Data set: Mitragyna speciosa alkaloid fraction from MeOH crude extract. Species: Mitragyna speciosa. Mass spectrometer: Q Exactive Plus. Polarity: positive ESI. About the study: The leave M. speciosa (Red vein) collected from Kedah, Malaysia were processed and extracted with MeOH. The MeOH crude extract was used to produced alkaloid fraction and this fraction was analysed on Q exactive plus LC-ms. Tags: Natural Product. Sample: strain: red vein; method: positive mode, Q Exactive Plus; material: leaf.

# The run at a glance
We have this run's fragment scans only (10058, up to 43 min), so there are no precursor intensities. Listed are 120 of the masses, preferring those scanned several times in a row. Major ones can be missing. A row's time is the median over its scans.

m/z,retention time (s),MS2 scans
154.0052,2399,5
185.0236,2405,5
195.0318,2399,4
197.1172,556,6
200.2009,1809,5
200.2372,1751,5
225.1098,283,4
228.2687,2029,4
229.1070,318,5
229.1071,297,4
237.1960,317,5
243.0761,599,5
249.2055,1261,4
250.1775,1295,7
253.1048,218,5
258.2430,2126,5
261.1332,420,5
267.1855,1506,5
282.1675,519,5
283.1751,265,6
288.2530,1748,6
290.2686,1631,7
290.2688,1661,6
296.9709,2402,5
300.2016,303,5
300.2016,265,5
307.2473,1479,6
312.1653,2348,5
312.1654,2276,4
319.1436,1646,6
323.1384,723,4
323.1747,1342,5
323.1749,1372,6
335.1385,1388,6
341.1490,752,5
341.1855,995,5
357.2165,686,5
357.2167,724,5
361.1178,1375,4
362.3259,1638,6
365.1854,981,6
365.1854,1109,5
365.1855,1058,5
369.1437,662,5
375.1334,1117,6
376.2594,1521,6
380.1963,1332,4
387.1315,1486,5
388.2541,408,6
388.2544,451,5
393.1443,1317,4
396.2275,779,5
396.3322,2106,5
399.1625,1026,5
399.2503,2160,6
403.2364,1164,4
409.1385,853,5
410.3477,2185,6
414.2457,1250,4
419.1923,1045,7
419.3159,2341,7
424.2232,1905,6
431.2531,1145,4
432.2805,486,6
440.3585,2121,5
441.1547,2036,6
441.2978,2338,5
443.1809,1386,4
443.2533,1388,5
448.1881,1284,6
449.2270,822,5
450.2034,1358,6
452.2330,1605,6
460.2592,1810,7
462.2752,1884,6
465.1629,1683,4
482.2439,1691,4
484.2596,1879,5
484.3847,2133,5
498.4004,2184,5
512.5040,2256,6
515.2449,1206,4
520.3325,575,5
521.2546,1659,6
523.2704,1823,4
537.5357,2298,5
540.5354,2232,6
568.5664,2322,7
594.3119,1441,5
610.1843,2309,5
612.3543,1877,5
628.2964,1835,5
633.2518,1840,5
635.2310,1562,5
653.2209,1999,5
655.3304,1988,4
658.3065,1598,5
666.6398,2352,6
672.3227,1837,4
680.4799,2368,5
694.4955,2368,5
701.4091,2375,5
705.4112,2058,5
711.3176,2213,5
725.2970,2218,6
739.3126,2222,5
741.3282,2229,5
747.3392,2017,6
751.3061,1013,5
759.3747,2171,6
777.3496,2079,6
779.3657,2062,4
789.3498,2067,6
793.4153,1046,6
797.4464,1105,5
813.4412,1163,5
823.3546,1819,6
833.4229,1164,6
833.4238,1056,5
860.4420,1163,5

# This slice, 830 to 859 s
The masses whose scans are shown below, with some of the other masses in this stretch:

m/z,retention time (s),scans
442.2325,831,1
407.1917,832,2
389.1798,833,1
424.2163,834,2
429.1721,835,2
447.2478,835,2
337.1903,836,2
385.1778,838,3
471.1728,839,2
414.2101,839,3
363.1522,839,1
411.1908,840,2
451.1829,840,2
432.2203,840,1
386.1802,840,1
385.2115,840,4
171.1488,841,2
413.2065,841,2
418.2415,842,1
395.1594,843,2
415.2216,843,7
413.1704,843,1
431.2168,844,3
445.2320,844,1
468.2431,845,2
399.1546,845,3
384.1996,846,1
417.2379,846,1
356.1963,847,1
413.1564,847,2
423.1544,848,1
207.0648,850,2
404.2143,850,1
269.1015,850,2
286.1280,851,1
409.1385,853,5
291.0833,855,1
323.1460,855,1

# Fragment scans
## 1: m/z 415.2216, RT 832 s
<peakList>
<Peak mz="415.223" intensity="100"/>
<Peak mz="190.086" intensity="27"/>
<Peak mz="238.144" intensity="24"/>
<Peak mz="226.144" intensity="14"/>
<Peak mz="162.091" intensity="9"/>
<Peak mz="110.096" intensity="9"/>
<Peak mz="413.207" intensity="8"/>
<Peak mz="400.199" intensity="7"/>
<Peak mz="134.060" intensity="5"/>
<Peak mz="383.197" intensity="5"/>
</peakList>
C23H31N2O5+; most likely C23H30N2O5 as [M+H]+. No structure assigned. Confidence 0.99.
Peak formulas, by exact mass: 110.096: C7H12N+; 134.060: C8H8NO+; 162.091: C10H12NO+; 190.086: C11H12NO2+; 226.144: C12H20NO3+ (C11H11NO2 lost); 238.144: C13H20NO3+ (C10H11NO2 lost); 383.197: C22H27N2O4+ (CH4O lost); 400.199: C22H28N2O5+•; 415.223: C23H31N2O5+ precursor

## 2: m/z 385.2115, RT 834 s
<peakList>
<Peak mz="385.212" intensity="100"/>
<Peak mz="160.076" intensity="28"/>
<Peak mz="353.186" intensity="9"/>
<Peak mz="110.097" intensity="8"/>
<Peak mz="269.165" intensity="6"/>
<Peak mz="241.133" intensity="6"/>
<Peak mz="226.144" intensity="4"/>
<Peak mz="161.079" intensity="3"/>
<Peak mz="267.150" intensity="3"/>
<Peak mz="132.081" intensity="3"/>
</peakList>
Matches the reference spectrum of Isorhynchophylline. Formula C22H28N2O4, ion [M+H]+, structure O=C(OC)C(=COC)C1CC2N(CCC23C(=O)Nc2ccccc23)CC1CC. (Organoheterocyclic compounds / Indolizidines).
Peak formulas, by exact mass: 110.097: C7H12N+; 132.081: C9H10N+; 160.076: C10H10NO+; 226.144: C12H20NO3+ (C10H9NO lost); 241.133: C15H17N2O+ (C7H12O3 lost); 267.150: C17H19N2O+ (C5H10O3 lost); 269.165: C17H21N2O+ (*C1CC2N(CCC23C(=O)Nc2ccccc23)CC1CC); 353.186: C21H25N2O3+ (CH4O lost); 385.212: C22H29N2O4+ precursor

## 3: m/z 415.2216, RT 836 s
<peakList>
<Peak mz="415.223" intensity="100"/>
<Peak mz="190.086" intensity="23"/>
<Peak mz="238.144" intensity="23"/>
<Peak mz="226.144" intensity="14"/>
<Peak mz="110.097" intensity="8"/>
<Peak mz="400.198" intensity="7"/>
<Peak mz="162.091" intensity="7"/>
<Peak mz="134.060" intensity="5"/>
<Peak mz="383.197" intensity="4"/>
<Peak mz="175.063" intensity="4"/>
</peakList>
C23H31N2O5+; most likely C23H30N2O5 as [M+H]+. No structure assigned. Confidence 0.99.
Peak formulas, by exact mass: 110.097: C7H12N+; 134.060: C8H8NO+; 162.091: C10H12NO+; 175.063: C10H9NO2+•; 190.086: C11H12NO2+; 226.144: C12H20NO3+ (C11H11NO2 lost); 238.144: C13H20NO3+ (C10H11NO2 lost); 383.197: C22H27N2O4+ (CH4O lost); 400.198: C22H28N2O5+•; 415.223: C23H31N2O5+ precursor

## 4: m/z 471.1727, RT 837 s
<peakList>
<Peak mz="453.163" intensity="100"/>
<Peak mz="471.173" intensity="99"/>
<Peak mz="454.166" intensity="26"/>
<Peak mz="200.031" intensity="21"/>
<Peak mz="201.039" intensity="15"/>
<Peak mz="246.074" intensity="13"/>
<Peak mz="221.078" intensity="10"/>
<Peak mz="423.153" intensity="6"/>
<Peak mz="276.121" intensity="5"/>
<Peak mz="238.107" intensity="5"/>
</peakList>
Mass differences fit H2O to 453.163. Formula candidates: C22H28N2NaO8+ 0.74. The first would be C22H28N2O8 as [M+Na]+. Assuming C22H28N2NaO8+: peaks explained: 453.163 C22H26N2NaO7+, 423.153 C21H24N2NaO6+, 276.121 C13H19NNaO4+, 246.074 C11H13NNaO4+, 238.107 C12H16NO4+, 201.039 C8H9O6+, 200.031 C9H7NNaO3+.

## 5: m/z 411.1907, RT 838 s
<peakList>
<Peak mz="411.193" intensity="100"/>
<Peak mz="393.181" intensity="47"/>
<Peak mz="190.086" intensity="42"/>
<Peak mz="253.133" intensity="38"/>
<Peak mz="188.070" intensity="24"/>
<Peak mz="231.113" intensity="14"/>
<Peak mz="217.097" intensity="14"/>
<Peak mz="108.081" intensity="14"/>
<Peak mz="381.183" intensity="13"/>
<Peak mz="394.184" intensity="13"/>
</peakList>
C23H27N2O5+; most likely C23H26N2O5 as [M+H]+. No structure assigned. Confidence 0.85.
Peak formulas, by exact mass: 108.081: C7H10N+; 188.070: C11H10NO2+; 190.086: C11H12NO2+; 217.097: C12H13N2O2+ (C11H14O3 lost); 231.113: C13H15N2O2+ (C10H12O3 lost); 253.133: C16H17N2O+ (C7H10O4 lost); 381.183: C22H25N2O4+ (CH2O lost); 393.181: C23H25N2O4+ (H2O lost); 411.193: C23H27N2O5+ precursor

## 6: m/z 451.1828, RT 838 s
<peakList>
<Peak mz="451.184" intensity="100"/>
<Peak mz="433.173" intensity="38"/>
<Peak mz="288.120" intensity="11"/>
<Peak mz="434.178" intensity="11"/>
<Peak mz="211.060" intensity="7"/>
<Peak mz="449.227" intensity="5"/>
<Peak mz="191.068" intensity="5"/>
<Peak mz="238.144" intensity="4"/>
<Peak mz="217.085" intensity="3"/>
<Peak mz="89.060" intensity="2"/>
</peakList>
C23H28N2NaO6+; most likely C23H28N2O6 as [M+Na]+. No structure assigned. This ion alone may not settle the call. Confidence 0.86.
Peak formulas, by exact mass: 191.068: C9H12NaO3+; 211.060: C10H11O5+; 217.085: C11H14NaO3+; 238.144: C13H20NO3+; 288.120: C14H19NNaO4+ (C9H9NO2 lost); 433.173: C23H26N2NaO5+ (H2O lost); 451.184: C23H28N2NaO6+ precursor

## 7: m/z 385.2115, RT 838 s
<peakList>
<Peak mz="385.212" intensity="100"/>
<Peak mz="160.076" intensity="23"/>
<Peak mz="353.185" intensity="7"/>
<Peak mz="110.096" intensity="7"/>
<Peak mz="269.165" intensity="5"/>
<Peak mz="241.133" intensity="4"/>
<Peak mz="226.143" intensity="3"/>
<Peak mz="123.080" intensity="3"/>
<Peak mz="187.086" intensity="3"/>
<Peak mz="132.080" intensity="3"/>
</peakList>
Isorhynchophylline, C22H28N2O4, [M+H]+, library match (level 2). SMILES C1C(C(=COC)C(=O)OC)C(CC)CN2CCC3(C(=O)Nc4ccccc43)C12.
Peak formulas, by exact mass: 110.096: C7H12N+; 132.080: C9H10N+; 160.076: C10H10NO+; 226.143: C12H20NO3+ (C10H9NO lost); 241.133: C15H17N2O+ (C7H12O3 lost); 269.165: C17H21N2O+ (*C1CC2N(CCC23C(=O)Nc2ccccc23)CC1CC); 353.185: C21H25N2O3+ (CH4O lost); 385.212: C22H29N2O4+ precursor

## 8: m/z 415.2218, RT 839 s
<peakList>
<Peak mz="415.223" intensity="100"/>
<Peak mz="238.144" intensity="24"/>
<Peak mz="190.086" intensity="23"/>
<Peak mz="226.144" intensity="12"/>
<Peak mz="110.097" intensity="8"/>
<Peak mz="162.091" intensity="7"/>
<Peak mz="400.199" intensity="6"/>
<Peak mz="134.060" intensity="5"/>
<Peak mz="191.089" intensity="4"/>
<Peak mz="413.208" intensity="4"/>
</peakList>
C23H31N2O5+; most likely C23H30N2O5 as [M+H]+. No structure assigned. Confidence 0.99.
Peak formulas, by exact mass: 110.097: C7H12N+; 134.060: C8H8NO+; 162.091: C10H12NO+; 190.086: C11H12NO2+; 226.144: C12H20NO3+ (C11H11NO2 lost); 238.144: C13H20NO3+ (C10H11NO2 lost); 400.199: C22H28N2O5+•; 415.223: C23H31N2O5+ precursor

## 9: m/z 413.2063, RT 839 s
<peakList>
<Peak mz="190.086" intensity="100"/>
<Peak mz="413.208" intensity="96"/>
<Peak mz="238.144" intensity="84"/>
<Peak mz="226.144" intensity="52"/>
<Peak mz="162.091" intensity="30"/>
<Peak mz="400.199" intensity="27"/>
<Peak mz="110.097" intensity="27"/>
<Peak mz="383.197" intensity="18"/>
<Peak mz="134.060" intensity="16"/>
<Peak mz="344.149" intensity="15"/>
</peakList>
C23H29N2O5+; most likely C23H28N2O5 as [M+H]+. No structure assigned. Confidence 0.97.
Peak formulas, by exact mass: 110.097: C7H12N+; 134.060: C8H8NO+; 162.091: C10H12NO+; 190.086: C11H12NO2+; 226.144: C12H20NO3+ (C11H9NO2 lost); 238.144: C13H20NO3+ (C10H9NO2 lost); 344.149: C19H22NO5+ (C4H7N lost); 383.197: C22H27N2O4+ (CH2O lost); 400.199: C22H28N2O5+•; 413.208: C23H29N2O5+ precursor

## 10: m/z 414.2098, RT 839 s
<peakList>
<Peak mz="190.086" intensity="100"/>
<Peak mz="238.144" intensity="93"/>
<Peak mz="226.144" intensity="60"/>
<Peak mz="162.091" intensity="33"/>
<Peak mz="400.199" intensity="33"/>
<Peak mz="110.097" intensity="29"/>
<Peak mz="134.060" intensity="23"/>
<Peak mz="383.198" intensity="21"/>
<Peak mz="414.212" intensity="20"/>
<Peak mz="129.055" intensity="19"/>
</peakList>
Ion formula probably C23H29N2O5+. The selected precursor is its M+1 isotope peak. Confidence 0.72.

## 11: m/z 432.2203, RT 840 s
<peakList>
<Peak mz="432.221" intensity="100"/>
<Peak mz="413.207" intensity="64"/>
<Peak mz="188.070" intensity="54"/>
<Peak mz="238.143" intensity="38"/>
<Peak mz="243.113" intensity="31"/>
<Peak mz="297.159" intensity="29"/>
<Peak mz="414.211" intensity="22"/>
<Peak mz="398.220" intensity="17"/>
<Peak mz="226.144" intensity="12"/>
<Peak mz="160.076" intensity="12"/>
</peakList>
C23H31N2O6+; most likely C23H30N2O6 as [M+H]+. No structure assigned. The selected precursor is its M+1 isotope peak. Confidence 0.88.

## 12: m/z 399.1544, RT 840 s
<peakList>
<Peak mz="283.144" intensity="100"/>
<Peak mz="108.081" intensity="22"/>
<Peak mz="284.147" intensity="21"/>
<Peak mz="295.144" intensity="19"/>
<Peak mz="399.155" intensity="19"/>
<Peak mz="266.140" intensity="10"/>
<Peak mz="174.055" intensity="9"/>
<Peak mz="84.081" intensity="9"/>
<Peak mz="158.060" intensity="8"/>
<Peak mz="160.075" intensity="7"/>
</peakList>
Ion formula probably C21H23N2O6+. Confidence 0.57.
Peak formulas, by exact mass: 84.081: C5H10N+; 108.081: C7H10N+; 158.060: C10H8NO+; 160.075: C10H10NO+; 174.055: C10H8NO2+; 283.144: C17H19N2O2+ (C4H4O4 lost); 295.144: C18H19N2O2+ (C3H4O4 lost); 399.155: C21H23N2O6+ precursor
Structure candidates for C21H22N2O6 [M+H]+, most likely first: CCC=Cc1c(C)c(-c2ccccc2[N+](=O)[O-])c(CC(=O)OC=CC(=O)O)n1C (0.20); something else (0.80)

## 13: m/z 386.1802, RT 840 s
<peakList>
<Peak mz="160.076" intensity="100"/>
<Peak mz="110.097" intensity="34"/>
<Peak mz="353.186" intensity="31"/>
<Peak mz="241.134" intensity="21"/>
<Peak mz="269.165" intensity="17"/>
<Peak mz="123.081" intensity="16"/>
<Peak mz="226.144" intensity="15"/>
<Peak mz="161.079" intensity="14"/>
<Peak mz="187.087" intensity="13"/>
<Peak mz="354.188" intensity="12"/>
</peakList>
Small ions: 110.097 C7H12N+.

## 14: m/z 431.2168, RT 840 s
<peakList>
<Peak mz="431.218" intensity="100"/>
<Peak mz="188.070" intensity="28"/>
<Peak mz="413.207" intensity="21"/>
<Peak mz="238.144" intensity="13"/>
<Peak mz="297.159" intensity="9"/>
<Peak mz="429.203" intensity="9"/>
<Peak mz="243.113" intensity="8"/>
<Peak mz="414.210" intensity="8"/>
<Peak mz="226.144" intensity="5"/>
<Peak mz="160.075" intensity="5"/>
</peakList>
C23H31N2O6+; most likely C23H30N2O6 as [M+H]+. No structure assigned. Confidence 0.92.
Peak formulas, by exact mass: 160.075: C10H10NO+; 188.070: C11H10NO2+; 226.144: C12H20NO3+; 238.144: C13H20NO3+ (C10H11NO3 lost); 243.113: C14H15N2O2+ (C9H16O4 lost); 297.159: C18H21N2O2+ (C5H10O4 lost); 413.207: C23H29N2O5+ (H2O lost); 431.218: C23H31N2O6+ precursor

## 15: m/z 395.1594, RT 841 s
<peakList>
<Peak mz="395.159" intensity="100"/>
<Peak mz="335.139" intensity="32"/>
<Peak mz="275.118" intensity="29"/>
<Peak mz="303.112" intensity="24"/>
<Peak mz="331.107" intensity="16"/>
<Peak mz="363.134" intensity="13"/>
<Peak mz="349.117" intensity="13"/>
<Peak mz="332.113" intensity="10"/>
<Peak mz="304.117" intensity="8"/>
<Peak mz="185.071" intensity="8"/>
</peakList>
C22H23N2O5+; most likely C22H22N2O5 as [M+H]+. No structure assigned. Confidence 0.84.
Peak formulas, by exact mass: 185.071: C11H9N2O+; 275.118: C18H15N2O+ (C4H8O4 lost); 303.112: C19H15N2O2+ (C3H8O3 lost); 331.107: C20H15N2O3+; 335.139: C20H19N2O3+ (C2H4O2 lost); 349.117: C20H17N2O4+ (C2H6O lost); 363.134: C21H19N2O4+ (CH4O lost); 395.159: C22H23N2O5+ precursor

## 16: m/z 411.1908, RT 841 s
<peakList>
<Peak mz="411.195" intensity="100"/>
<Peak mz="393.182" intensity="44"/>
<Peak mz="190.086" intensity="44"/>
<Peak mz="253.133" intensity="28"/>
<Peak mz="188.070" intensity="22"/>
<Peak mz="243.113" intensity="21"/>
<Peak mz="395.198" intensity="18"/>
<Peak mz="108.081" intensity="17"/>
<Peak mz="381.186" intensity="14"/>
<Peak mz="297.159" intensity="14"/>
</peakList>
Mass differences fit H2O to 393.182. Formula candidates: C23H27N2O5+ 0.81. The first would be C23H26N2O5 as [M+H]+. Assuming C23H27N2O5+: fragment formulas: 393.182 C23H25N2O4+, 297.159 C18H21N2O2+, 253.133 C16H17N2O+, 243.113 C14H15N2O2+, 190.086 C11H12NO2+, 188.070 C11H10NO2+, 108.081 C7H10N+.

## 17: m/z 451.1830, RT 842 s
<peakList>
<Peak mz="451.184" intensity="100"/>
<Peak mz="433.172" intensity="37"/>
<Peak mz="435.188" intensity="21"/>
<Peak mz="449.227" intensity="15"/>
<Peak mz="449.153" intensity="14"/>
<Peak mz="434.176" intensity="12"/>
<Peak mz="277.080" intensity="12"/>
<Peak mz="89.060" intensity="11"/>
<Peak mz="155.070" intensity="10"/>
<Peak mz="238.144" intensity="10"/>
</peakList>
C23H28N2NaO6+; most likely C23H28N2O6 as [M+Na]+. No structure assigned. This ion alone may not settle the call. Confidence 0.88.
Peak formulas, by exact mass: 155.070: C8H11O3+; 238.144: C13H20NO3+; 433.172: C23H26N2NaO5+ (H2O lost); 451.184: C23H28N2NaO6+ precursor

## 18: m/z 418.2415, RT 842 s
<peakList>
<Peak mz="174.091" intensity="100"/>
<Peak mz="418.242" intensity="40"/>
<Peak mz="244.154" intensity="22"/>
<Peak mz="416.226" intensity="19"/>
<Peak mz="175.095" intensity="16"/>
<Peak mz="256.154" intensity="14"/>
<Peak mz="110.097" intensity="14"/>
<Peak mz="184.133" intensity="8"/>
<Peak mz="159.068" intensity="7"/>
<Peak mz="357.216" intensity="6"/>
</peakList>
C23H33N2O5+; most likely C23H32N2O5 as [M+H]+. No structure assigned. The selected precursor is its M+1 isotope peak. Confidence 0.76.

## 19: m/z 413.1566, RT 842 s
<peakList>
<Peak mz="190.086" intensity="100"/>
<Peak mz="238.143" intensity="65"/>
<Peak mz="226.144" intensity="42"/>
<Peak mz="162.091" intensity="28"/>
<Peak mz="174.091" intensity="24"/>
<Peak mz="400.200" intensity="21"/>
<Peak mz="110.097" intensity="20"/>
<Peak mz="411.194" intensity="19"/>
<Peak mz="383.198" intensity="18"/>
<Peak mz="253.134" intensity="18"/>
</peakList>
Small ions: 110.097 C7H12N+. Formula candidates: C19H26KN4O4+ 0.50.

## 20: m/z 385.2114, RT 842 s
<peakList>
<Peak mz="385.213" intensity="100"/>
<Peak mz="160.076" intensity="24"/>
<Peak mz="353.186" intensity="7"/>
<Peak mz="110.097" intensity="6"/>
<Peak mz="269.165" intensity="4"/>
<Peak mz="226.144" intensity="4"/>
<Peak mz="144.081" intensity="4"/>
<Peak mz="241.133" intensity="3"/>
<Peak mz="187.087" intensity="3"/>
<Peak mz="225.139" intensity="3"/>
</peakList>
[M+H]+ of C22H28N2O4. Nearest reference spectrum Isorhynchophylline, CCC1CN2CCC3(C(=O)Nc4ccccc43)C2CC1C(=COC)C(=O)OC; the fit is partial, so an isomer is as likely. Belongs to Indolizidines.
Peak formulas, by exact mass: 110.097: C7H12N+; 144.081: C10H10N+; 160.076: C10H10NO+; 226.144: C12H20NO3+ (C10H9NO lost); 241.133: C15H17N2O+ (C7H12O3 lost); 269.165: C17H21N2O+ (C5H8O3 lost); 353.186: C21H25N2O3+ (CH4O lost); 385.213: C22H29N2O4+ precursor

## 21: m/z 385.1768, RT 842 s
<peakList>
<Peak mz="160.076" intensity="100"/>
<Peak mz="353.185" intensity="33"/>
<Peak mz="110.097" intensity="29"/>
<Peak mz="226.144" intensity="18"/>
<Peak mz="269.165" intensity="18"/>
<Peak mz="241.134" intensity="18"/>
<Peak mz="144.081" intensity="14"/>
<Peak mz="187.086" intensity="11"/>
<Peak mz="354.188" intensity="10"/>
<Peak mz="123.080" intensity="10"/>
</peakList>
Small ions: 144.081 C10H10N+, 110.097 C7H12N+. Formula candidates: C21H25N2O5+ 0.18.

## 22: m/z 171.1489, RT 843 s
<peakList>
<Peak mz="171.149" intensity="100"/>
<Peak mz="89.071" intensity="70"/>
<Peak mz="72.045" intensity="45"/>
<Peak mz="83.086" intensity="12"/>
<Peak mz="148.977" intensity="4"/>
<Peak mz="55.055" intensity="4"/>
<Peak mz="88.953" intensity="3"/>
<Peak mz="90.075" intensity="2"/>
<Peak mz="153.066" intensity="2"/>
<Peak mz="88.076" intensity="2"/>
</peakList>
C9H19N2O+; most likely C9H18N2O as [M+H]+. No structure assigned. Confidence 0.89.
Peak formulas, by exact mass: 55.055: C4H7+ (C5H12N2O lost); 72.045: C3H6NO+ (C6H13N lost); 83.086: C6H11+ (C3H8N2O lost); 89.071: C3H9N2O+ (C6H10 lost); 171.149: C9H19N2O+ precursor
Structure candidates for C9H18N2O [M+H]+, most likely first: 3-Cyclohexyl-1,1-dimethylurea, CN(C)C(=O)NC1CCCCC1 (0.14); something else (0.86)

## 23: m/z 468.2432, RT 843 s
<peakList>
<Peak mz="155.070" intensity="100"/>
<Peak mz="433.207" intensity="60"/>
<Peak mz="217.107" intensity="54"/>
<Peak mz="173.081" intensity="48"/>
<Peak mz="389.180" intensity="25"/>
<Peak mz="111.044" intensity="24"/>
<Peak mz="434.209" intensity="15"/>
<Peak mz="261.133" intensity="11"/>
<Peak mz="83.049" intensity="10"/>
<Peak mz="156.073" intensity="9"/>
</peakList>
C20H38NO11+; most likely C20H34O11 as [M+NH4]+. No structure assigned. Confidence 0.97. Likely class: Carboxylic acids and derivatives.
Peak formulas, by exact mass: 83.049: C5H7O+; 111.044: C6H7O2+; 155.070: C8H11O3+; 173.081: C8H13O4+; 217.107: C10H17O5+; 261.133: C12H21O6+; 389.180: C18H29O9+; 433.207: C20H33O10+ (H2O + NH3 lost)
Structure candidates for C20H34O11 [M+NH4]+, most likely first: O=C(O)CCCCC(=O)OCCOCCOCCOCCOC(=O)CCCCC(=O)O (0.07); O=C(CCCCC(=O)OCCOCCOC(=O)CCCCC(=O)OCCO)OCCO (in silico) (0.05); something else (0.88)

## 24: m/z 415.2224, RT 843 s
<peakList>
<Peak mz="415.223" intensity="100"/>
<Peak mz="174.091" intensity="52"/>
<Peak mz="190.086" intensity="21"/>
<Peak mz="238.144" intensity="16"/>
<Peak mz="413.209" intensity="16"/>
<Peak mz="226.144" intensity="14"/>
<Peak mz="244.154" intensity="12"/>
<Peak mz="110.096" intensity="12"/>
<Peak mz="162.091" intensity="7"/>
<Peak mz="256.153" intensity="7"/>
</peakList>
C23H31N2O5+; most likely C23H30N2O5 as [M+H]+. No structure assigned. Confidence 0.97.
Peak formulas, by exact mass: 110.096: C7H12N+; 162.091: C10H12NO+; 174.091: C11H12NO+; 190.086: C11H12NO2+; 226.144: C12H20NO3+ (C11H11NO2 lost); 238.144: C13H20NO3+ (C10H11NO2 lost); 244.154: C12H22NO4+ (C11H9NO lost); 256.153: C13H22NO4+ (C10H9NO lost); 415.223: C23H31N2O5+ precursor

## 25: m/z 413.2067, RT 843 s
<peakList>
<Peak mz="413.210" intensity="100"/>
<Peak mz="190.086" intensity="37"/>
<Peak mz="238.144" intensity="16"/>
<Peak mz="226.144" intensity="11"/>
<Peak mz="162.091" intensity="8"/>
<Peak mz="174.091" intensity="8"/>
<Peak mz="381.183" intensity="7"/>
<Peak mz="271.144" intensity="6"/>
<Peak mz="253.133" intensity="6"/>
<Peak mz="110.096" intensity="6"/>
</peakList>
Tentatively C=CC1CN2CCC3(C(=O)Nc4cccc(OC)c43)C2CC1C(=COC)C(=O)OC or a related isomer (C23H28N2O5, [M+H]+). Confidence 0.51.
Peak formulas, by exact mass: 110.096: C7H12N+; 162.091: C10H12NO+; 174.091: C11H12NO+; 190.086: C11H12NO2+; 226.144: C12H20NO3+ (C11H9NO2 lost); 238.144: C13H20NO3+ (C10H9NO2 lost); 253.133: C16H17N2O+ (C7H12O4 lost); 271.144: C16H19N2O2+ (C7H10O3 lost); 381.183: C22H25N2O4+ (CH4O lost); 413.210: C23H29N2O5+ precursor
Structure candidates for C23H28N2O5 [M+H]+, most likely first: C=CC1CN2CCC3(C(=O)Nc4cccc(OC)c43)C2CC1C(=COC)C(=O)OC (0.10); something else (0.90)

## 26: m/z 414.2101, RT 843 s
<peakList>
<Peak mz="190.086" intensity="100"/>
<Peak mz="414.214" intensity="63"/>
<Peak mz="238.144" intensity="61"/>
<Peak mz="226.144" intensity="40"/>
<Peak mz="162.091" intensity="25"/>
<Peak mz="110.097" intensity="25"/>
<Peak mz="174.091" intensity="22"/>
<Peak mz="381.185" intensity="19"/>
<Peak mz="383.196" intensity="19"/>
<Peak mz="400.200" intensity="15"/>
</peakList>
Tentatively C=CC1CN2CCC3(C(=O)Nc4cccc(OC)c43)C2CC1C(=COC)C(=O)OC or a related isomer (C23H28N2O5, [M+H]+). The selected precursor is its M+1 isotope peak. Confidence 0.51.

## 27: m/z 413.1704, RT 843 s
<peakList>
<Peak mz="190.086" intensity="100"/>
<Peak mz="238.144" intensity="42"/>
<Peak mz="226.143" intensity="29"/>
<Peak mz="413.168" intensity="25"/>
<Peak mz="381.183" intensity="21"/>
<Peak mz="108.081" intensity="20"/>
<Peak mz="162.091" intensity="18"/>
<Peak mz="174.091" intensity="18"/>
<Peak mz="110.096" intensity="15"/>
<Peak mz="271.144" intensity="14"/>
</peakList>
Ion formula probably C22H25N2O6+. Confidence 0.56.
Peak formulas, by exact mass: 108.081: C7H10N+; 110.096: C7H12N+; 162.091: C10H12NO+; 174.091: C11H12NO+; 190.086: C11H12NO2+; 226.143: C12H20NO3+ (C10H5NO3 lost); 238.144: C13H20NO3+ (C9H5NO3 lost); 271.144: C16H19N2O2+ (C6H6O4 lost); 413.168: C22H25N2O6+ precursor

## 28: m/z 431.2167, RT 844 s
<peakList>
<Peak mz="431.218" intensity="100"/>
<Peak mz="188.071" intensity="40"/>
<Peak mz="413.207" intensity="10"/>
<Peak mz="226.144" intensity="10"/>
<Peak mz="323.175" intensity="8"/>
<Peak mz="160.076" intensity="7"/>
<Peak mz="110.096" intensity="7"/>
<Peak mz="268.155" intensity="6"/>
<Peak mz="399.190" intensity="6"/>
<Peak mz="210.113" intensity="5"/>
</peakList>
C23H31N2O6+; most likely C23H30N2O6 as [M+H]+. No structure assigned. Confidence 0.92.
Peak formulas, by exact mass: 110.096: C7H12N+; 160.076: C10H10NO+; 188.071: C11H10NO2+; 210.113: C11H16NO3+; 226.144: C12H20NO3+; 268.155: C14H22NO4+ (C9H9NO2 lost); 323.175: C20H23N2O2+ (C3H8O4 lost); 399.190: C22H27N2O5+ (CH4O lost); 413.207: C23H29N2O5+ (H2O lost); 431.218: C23H31N2O6+ precursor

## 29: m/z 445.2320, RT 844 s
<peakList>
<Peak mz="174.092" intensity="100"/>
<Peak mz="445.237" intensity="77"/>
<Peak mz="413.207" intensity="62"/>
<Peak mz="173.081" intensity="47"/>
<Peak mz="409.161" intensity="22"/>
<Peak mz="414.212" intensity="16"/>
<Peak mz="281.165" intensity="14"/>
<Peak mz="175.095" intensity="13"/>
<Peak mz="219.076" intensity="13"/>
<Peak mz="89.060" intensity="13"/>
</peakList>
Mass differences fit CH4O to 413.207. Small ions: 89.060 C4H9O2+. Formula candidates: C24H33N2O6+ 0.09.

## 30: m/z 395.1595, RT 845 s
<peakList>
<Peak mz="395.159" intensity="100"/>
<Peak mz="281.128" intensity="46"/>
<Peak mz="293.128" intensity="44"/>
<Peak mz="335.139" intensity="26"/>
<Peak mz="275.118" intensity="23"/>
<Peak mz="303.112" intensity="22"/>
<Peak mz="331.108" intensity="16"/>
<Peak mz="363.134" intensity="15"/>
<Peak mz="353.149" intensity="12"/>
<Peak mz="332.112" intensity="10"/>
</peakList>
C22H23N2O5+; most likely C22H22N2O5 as [M+H]+. No structure assigned. Confidence 0.82.
Peak formulas, by exact mass: 275.118: C18H15N2O+ (C4H8O4 lost); 281.128: C17H17N2O2+ (C5H6O3 lost); 293.128: C18H17N2O2+ (C4H6O3 lost); 303.112: C19H15N2O2+ (C3H8O3 lost); 331.108: C20H15N2O3+; 335.139: C20H19N2O3+ (C2H4O2 lost); 353.149: C20H21N2O4+ (C2H2O lost); 363.134: C21H19N2O4+ (CH4O lost); 395.159: C22H23N2O5+ precursor

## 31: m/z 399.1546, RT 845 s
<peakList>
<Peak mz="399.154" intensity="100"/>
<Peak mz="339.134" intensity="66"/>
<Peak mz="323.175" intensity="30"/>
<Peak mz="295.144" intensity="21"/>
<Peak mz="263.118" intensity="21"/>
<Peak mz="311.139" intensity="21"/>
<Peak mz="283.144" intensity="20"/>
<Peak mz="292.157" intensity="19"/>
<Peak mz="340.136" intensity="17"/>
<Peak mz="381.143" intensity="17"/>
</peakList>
Ion formula probably C21H23N2O6+. Confidence 0.81.
Peak formulas, by exact mass: 263.118: C17H15N2O+ (C4H8O5 lost); 283.144: C17H19N2O2+ (C4H4O4 lost); 292.157: C19H20N2O+•; 295.144: C18H19N2O2+ (C3H4O4 lost); 311.139: C18H19N2O3+ (C3H4O3 lost); 339.134: C19H19N2O4+ (C2H4O2 lost); 381.143: C21H21N2O5+ (H2O lost); 399.154: C21H23N2O6+ precursor

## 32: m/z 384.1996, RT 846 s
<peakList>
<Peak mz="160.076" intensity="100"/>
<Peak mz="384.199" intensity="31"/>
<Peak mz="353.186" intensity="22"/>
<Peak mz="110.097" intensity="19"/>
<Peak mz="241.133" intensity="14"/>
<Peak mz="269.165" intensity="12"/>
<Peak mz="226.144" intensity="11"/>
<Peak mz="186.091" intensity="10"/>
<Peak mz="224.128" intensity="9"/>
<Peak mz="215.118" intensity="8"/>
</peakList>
C22H27N2O4+; most likely C22H26N2O4 as [M+H]+. No structure assigned. The selected precursor is its M+1 isotope peak. Confidence 0.86.

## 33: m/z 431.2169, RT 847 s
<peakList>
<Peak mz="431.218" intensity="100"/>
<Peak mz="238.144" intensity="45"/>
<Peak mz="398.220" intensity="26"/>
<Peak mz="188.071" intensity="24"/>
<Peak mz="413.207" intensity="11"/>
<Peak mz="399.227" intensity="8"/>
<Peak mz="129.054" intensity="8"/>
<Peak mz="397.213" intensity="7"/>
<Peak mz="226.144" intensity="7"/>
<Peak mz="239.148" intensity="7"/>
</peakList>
Tentatively CCC1CN2CCC3(OO)C(=Nc4cccc(OC)c43)C2CC1C(=COC)C(=O)OC or a related isomer (C23H30N2O6, [M+H]+). Confidence 0.51. Likely class: Corynanthean-type alkaloids.
Peak formulas, by exact mass: 129.054: C6H9O3+; 188.071: C11H10NO2+; 226.144: C12H20NO3+; 238.144: C13H20NO3+ (C10H11NO3 lost); 413.207: C23H29N2O5+ (H2O lost); 431.218: C23H31N2O6+ precursor
Structure candidates for C23H30N2O6 [M+H]+, most likely first: CCC1CN2CCC3(OO)C(=Nc4cccc(OC)c43)C2CC1C(=COC)C(=O)OC (0.17); something else (0.83)

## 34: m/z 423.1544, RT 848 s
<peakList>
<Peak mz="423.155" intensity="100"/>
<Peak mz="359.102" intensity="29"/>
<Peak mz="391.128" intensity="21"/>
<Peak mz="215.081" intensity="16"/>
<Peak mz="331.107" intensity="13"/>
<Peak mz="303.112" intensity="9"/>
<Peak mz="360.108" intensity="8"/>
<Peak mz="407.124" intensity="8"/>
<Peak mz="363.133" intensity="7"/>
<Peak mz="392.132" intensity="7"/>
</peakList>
C23H23N2O6+; most likely C23H22N2O6 as [M+H]+. No structure assigned. Confidence 0.79.
Peak formulas, by exact mass: 215.081: C12H11N2O2+; 303.112: C19H15N2O2+ (C4H8O4 lost); 331.107: C20H15N2O3+ (C3H8O3 lost); 359.102: C21H15N2O4+; 363.133: C21H19N2O4+ (C2H4O2 lost); 391.128: C22H19N2O5+ (CH4O lost); 407.124: C22H19N2O6+ (CH4 lost); 423.155: C23H23N2O6+ precursor

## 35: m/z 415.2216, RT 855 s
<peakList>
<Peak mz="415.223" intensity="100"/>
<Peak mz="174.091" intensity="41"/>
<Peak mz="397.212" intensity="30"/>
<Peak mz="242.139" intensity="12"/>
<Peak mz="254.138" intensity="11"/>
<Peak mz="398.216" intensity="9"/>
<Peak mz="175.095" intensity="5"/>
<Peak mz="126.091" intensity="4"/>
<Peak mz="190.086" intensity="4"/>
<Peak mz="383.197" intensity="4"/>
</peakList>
[M+H]+ of C23H30N2O5; probably 7-Hydroxymitragynine, CCC1CN2CCC3(O)C(=Nc4cccc(OC)c43)C2CC1C(=COC)C(=O)OC or a near isomer. Confidence 0.88.
Peak formulas, by exact mass: 126.091: C7H12NO+; 174.091: C11H12NO+; 190.086: C11H12NO2+; 242.139: C12H20NO4+ (C11H11NO lost); 254.138: C13H20NO4+ (C10H11NO lost); 383.197: C22H27N2O4+ (CH4O lost); 397.212: C23H29N2O4+ (H2O lost); 415.223: C23H31N2O5+ precursor
Structure candidates for C23H30N2O5 [M+H]+, most likely first: 7-Hydroxymitragynine, CCC1CN2CCC3(O)C(=Nc4cccc(OC)c43)C2CC1C(=COC)C(=O)OC (0.07); CCC1CN2CCC3C(=Nc4cccc(OC)c43)C2(O)CC1C(=COC)C(=O)OC (0.07); C=CC1CN2CCC3(Nc4cccc(OC)c4C3O)C2CC1C(=COC)C(=O)OC (in silico) (0.03); something else (0.83)

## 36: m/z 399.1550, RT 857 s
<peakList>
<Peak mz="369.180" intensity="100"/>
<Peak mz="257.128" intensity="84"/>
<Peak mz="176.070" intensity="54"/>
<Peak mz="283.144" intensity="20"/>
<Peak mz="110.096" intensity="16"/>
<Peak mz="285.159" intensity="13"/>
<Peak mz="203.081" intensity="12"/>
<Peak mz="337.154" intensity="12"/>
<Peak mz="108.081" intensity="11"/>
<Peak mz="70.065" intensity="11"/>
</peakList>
C21H23N2O6+; most likely C21H22N2O6 as [M+H]+. No structure assigned. Confidence 0.86.
Peak formulas, by exact mass: 70.065: C4H8N+; 108.081: C7H10N+; 110.096: C7H12N+; 176.070: C10H10NO2+; 203.081: C11H11N2O2+ (C10H12O4 lost); 257.128: C15H17N2O2+ (C6H6O4 lost); 283.144: C17H19N2O2+ (C4H4O4 lost); 285.159: C17H21N2O2+ (C4H2O4 lost); 337.154: C20H21N2O3+ (CH2O3 lost)

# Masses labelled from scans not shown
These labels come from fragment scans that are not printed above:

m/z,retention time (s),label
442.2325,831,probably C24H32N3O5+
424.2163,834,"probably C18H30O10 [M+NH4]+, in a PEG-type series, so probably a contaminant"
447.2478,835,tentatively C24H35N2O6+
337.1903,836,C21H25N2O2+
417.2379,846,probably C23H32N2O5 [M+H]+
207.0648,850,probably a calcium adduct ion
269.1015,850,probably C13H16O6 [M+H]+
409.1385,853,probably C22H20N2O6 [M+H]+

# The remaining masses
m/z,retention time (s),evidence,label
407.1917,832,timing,"probably [M+H]+ of the molecule that gives 424.2163 (C18H30O10), in a PEG-type series, so probably a contaminant"
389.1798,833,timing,"probably [M+H-H2O]+ of the molecule that gives 424.2163 (C18H30O10), in a PEG-type series, so probably a contaminant"
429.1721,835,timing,"probably [M+Na]+ of the molecule that gives 424.2163 (C18H30O10), in a PEG-type series, so probably a contaminant"
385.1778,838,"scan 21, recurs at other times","not assigned (perhaps background, or a peak's tail)"
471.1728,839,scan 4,not assigned
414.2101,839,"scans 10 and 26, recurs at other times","perhaps an isotope peak of C23H29N2O5+ (perhaps background, or a peak's tail)"
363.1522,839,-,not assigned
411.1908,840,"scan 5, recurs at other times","probably C23H26N2O5 [M+H]+ (perhaps background, or a peak's tail)"
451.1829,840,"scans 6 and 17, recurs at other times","probably C23H28N2O6 [M+Na]+ (perhaps background, or a peak's tail)"
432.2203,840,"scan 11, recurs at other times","perhaps an isotope peak of C23H31N2O6+ (perhaps background, or a peak's tail)"
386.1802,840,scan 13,not assigned
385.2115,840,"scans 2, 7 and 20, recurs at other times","putatively Isorhynchophylline, C22H28N2O4 [M+H]+ (perhaps background, or a peak's tail)"
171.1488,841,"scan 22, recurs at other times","probably C9H18N2O [M+H]+ (perhaps background, or a peak's tail)"
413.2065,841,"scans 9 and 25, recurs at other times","tentatively C=CC1CN2CCC3(C(=O)Nc4cccc(OC)c43)C2CC1C(=COC)C(=O)OC or an isomer, C23H28N2O5 [M+H]+ (perhaps background, or a peak's tail)"
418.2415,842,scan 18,perhaps an isotope peak of C23H33N2O5+
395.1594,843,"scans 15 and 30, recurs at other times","probably C22H22N2O5 [M+H]+ (perhaps background, or a peak's tail)"
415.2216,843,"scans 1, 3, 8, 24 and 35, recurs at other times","likely 7-Hydroxymitragynine or an isomer, C23H30N2O5 [M+H]+ (perhaps background, or a peak's tail)"
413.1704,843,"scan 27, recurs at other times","tentatively C22H25N2O6+ (perhaps background, or a peak's tail)"
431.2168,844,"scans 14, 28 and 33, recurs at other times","tentatively CCC1CN2CCC3(OO)C(=Nc4cccc(OC)c43)C2CC1C(=COC)C(=O)OC or an isomer, C23H30N2O6 [M+H]+ (perhaps background, or a peak's tail)"
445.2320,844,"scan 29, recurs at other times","not assigned (perhaps background, or a peak's tail)"
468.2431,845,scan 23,"probably C20H34O11 [M+NH4]+, in a PEG-type series, so probably a contaminant"
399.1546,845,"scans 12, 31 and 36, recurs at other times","probably C21H22N2O6 [M+H]+ (perhaps background, or a peak's tail)"
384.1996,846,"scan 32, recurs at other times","perhaps an isotope peak of C22H27N2O4+ (perhaps background, or a peak's tail)"
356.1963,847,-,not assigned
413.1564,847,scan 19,not assigned
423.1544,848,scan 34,probably C23H22N2O6 [M+H]+
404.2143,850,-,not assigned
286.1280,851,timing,probably [M+NH4]+ of the molecule that gives 269.1015 (C13H16O6)
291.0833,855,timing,probably [M+Na]+ of the molecule that gives 269.1015 (C13H16O6)
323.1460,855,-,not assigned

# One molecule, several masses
- At 834 s, 4 masses probably come from one molecule, C18H30O10, in a PEG-type series, so probably a contaminant: 424.2163 [M+NH4]+, 407.1917 [M+H]+, 429.1721 [M+Na]+ and 389.1798 [M+H-H2O]+.
- At 850 s, 3 masses probably come from one molecule, C13H16O6: 269.1015 [M+H]+, 291.0833 [M+Na]+ and 286.1280 [M+NH4]+.